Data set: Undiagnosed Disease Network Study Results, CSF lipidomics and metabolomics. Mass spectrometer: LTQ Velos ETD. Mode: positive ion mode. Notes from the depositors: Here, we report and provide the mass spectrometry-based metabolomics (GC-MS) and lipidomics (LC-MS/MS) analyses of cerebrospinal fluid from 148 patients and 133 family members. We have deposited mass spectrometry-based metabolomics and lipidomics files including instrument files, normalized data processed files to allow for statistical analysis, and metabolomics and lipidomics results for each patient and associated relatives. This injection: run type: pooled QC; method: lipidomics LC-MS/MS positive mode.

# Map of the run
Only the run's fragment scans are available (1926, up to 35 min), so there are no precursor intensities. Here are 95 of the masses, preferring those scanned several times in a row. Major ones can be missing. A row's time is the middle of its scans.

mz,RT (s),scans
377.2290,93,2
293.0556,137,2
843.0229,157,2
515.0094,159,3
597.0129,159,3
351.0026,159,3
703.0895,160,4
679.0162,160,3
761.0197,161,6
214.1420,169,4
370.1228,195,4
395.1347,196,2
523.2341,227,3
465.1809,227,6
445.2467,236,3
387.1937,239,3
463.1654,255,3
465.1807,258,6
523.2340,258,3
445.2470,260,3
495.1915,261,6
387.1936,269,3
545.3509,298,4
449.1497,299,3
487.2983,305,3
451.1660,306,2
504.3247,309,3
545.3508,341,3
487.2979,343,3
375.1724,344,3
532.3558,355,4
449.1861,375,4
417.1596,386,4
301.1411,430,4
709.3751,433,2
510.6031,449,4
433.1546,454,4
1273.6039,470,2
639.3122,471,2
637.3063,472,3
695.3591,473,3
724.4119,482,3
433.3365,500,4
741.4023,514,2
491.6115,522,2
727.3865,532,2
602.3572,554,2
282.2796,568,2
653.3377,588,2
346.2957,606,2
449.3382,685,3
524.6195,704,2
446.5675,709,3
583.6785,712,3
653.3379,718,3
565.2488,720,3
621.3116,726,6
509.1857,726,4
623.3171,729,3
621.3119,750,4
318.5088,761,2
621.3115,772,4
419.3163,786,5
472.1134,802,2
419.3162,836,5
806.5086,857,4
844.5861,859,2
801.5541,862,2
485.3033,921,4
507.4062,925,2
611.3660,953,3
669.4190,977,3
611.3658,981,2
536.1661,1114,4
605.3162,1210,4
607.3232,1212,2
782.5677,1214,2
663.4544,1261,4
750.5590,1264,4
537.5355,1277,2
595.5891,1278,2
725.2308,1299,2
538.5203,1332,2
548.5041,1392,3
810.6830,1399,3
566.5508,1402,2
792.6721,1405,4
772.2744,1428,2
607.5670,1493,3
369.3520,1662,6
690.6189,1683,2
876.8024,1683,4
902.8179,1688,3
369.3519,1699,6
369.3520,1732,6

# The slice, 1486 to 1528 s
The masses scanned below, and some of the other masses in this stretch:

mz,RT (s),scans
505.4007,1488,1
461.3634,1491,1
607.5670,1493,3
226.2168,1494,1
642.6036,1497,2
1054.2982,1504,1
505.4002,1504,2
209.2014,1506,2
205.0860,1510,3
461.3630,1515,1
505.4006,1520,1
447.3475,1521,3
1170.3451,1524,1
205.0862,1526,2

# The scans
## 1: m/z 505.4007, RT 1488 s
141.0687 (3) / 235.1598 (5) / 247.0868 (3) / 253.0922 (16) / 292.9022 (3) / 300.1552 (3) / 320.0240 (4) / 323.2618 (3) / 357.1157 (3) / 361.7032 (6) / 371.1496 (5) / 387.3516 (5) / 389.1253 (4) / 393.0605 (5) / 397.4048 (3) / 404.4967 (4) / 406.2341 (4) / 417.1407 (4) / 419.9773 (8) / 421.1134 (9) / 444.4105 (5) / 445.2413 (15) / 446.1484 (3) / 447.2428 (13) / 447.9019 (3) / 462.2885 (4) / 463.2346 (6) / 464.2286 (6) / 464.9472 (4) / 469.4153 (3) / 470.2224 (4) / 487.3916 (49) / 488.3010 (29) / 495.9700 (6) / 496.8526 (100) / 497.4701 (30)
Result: Tentative composition C30H53N2O4+. A better scan would help confirm this.

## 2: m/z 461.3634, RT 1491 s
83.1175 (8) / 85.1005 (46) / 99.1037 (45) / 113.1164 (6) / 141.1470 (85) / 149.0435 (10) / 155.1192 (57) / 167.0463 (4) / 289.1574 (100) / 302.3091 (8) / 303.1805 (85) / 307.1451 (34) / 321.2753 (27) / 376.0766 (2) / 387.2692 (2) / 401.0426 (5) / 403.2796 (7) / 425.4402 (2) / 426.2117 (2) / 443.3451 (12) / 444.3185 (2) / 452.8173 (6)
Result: Tentative composition C29H49O4+. A better scan would help confirm this. Some main peaks are unassigned, so the spectrum may be mixed.

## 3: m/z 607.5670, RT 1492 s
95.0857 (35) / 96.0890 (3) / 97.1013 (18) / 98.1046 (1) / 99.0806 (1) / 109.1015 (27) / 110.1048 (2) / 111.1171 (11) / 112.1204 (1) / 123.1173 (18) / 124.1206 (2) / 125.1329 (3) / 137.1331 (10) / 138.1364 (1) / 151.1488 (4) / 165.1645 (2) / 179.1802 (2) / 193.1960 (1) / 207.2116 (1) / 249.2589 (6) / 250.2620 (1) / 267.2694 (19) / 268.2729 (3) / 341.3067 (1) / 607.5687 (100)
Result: The ion is C39H75O4+.
Fragment ions: 607.5687 precursor | 267.2694 C18H35O+ | 249.2589 C18H33+ | 193.1960 C14H25+ | 179.1802 C13H23+ | 165.1645 C12H21+ | 151.1488 C11H19+ | 137.1331 C10H17+ | 125.1329 C9H17+ | 123.1173 C9H15+ | 111.1171 C8H15+ | 109.1015 C8H13+ | 97.1013 C7H13+ | 95.0857 C7H11+

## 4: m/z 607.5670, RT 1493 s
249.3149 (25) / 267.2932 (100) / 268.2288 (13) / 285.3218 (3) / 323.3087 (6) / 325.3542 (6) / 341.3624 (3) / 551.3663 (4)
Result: The ion is C39H75O4+. A better scan would help confirm this.

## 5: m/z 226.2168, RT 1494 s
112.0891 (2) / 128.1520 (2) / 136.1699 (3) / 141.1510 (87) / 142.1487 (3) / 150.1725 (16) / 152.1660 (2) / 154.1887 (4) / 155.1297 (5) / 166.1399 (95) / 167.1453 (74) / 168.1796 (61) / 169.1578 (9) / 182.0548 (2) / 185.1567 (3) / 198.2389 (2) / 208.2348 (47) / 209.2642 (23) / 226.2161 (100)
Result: Tentative composition C14H28NO+. A better scan would help confirm this. Some main peaks are unassigned, so the spectrum may be mixed.

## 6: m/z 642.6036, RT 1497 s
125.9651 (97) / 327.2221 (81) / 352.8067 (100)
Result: The ion is C39H80NO5+.

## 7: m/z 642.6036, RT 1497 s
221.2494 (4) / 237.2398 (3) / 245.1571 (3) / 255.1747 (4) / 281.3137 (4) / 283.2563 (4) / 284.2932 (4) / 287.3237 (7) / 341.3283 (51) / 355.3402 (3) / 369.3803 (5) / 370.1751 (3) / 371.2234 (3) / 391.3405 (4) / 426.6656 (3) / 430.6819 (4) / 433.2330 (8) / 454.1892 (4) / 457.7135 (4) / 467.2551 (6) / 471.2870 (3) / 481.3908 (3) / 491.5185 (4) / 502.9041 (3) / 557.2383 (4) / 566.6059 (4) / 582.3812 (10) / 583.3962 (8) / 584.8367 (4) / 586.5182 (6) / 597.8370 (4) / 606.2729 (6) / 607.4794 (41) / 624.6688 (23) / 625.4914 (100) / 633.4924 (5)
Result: Tentative composition C39H80NO5+.

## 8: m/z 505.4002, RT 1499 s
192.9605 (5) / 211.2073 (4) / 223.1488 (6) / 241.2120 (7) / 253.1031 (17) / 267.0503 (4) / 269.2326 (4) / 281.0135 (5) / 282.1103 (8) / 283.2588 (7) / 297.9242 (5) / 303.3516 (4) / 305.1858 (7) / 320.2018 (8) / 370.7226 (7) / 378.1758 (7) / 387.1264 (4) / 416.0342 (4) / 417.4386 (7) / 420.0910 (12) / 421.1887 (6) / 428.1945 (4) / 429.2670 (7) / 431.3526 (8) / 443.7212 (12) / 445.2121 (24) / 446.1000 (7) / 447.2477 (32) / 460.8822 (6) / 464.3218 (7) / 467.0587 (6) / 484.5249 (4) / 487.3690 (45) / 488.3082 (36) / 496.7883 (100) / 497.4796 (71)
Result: Tentative composition C30H53N2O4+. A better scan would help confirm this.

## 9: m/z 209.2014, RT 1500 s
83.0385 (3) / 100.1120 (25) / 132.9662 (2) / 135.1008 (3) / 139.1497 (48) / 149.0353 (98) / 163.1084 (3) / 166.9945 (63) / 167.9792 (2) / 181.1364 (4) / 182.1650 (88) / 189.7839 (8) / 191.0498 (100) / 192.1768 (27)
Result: The ion is C13H25N2+. A better scan would help confirm this. Some main peaks are unassigned, so the spectrum may be mixed.

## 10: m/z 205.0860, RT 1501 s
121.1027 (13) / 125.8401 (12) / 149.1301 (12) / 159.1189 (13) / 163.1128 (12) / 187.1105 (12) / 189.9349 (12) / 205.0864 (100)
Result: Tentative composition C12H13O3+. A better scan would help confirm this.

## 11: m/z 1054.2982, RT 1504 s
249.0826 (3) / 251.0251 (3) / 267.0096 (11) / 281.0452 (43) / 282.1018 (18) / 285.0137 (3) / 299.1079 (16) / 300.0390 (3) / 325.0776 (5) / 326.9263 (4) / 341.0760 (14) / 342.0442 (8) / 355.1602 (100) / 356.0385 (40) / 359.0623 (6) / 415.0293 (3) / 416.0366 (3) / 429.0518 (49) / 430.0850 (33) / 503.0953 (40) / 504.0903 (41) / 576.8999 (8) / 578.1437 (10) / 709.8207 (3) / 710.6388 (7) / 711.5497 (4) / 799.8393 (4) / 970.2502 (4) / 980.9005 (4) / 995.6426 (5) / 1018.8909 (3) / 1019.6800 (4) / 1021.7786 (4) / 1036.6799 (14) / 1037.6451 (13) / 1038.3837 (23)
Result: Likely siloxane background ion. A better scan would help confirm this.

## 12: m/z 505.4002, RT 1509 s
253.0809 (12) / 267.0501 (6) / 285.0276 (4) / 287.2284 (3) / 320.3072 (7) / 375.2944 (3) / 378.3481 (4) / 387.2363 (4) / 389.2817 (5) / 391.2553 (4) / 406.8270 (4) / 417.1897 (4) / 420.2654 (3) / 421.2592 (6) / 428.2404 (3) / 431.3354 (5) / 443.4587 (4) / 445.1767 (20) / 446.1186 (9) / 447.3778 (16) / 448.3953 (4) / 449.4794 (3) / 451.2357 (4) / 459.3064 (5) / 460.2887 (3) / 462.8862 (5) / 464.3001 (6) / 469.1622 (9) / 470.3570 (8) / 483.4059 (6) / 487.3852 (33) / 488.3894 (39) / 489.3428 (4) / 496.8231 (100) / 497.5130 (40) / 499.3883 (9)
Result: Tentative composition C30H53N2O4+. A better scan would help confirm this. Some main peaks are unassigned, so the spectrum may be mixed.

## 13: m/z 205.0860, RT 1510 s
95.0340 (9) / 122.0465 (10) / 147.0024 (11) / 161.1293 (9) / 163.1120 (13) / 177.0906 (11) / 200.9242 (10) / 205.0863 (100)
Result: Tentative composition C12H13O3+. A better scan would help confirm this.

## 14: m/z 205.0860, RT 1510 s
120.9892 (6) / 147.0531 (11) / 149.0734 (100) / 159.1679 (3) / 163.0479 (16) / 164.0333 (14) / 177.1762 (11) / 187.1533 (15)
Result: Tentative composition C12H13O3+. A better scan would help confirm this. Some main peaks are unassigned, so the spectrum may be mixed.

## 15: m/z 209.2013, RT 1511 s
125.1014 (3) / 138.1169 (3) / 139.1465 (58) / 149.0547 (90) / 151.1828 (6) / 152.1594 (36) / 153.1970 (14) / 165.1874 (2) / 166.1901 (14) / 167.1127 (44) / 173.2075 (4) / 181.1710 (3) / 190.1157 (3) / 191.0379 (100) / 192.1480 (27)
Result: The ion is C13H25N2+. A better scan would help confirm this. Some main peaks are unassigned, so the spectrum may be mixed.

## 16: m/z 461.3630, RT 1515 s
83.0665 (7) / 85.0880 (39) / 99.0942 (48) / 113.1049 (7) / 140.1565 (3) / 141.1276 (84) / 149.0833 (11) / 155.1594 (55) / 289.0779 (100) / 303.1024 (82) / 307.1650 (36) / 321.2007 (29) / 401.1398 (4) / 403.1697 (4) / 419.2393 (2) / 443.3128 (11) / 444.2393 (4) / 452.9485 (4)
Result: The ion is C29H49O4+. A better scan would help confirm this. Some main peaks are unassigned, so the spectrum may be mixed.

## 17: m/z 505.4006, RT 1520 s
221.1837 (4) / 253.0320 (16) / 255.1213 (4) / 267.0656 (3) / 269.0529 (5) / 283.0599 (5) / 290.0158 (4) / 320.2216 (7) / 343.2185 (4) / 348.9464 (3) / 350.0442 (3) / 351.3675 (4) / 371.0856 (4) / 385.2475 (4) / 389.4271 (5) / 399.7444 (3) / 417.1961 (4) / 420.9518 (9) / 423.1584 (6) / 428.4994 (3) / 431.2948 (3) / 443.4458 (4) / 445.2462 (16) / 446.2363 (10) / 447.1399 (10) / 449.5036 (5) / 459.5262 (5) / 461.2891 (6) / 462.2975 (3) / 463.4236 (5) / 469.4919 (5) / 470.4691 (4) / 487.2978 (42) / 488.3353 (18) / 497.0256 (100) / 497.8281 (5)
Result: Tentative composition C30H53N2O4+. A better scan would help confirm this. Some main peaks are unassigned, so the spectrum may be mixed.

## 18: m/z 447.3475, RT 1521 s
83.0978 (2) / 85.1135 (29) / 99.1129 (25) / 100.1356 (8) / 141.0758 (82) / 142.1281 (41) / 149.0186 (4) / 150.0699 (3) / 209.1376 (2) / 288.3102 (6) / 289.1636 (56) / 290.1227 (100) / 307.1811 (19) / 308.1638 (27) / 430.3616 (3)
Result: Tentative composition C28H47O4+. A better scan would help confirm this. Some main peaks are unassigned, so the spectrum may be mixed.

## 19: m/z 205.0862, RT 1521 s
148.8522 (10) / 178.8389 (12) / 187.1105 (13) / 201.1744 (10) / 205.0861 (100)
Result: Tentative composition C12H13O3+.

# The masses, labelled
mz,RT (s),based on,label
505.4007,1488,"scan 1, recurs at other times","tentatively C30H53N2O4+ (perhaps background, or a peak's tail)"
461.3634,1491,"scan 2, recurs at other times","tentatively C29H49O4+ (the spectrum may be mixed) (perhaps background, or a peak's tail)"
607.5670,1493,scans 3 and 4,C39H75O4+
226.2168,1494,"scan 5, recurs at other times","tentatively C14H28NO+ (the spectrum may be mixed) (perhaps background, or a peak's tail)"
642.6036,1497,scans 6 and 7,probably C39H80NO5+
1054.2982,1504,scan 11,probably a siloxane background ion
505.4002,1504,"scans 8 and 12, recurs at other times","tentatively C30H53N2O4+ (perhaps background, or a peak's tail)"
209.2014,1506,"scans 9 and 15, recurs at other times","probably C13H25N2+ (the spectrum may be mixed) (perhaps background, or a peak's tail)"
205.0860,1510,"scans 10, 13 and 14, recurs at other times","tentatively C12H13O3+ (perhaps background, or a peak's tail)"
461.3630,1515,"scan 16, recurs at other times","probably C29H49O4+ (the spectrum may be mixed) (perhaps background, or a peak's tail)"
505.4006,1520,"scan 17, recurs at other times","tentatively C30H53N2O4+ (the spectrum may be mixed) (perhaps background, or a peak's tail)"
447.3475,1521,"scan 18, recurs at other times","tentatively C28H47O4+ (the spectrum may be mixed) (perhaps background, or a peak's tail)"
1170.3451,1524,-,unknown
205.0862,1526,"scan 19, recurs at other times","tentatively C12H13O3+ (perhaps background, or a peak's tail)"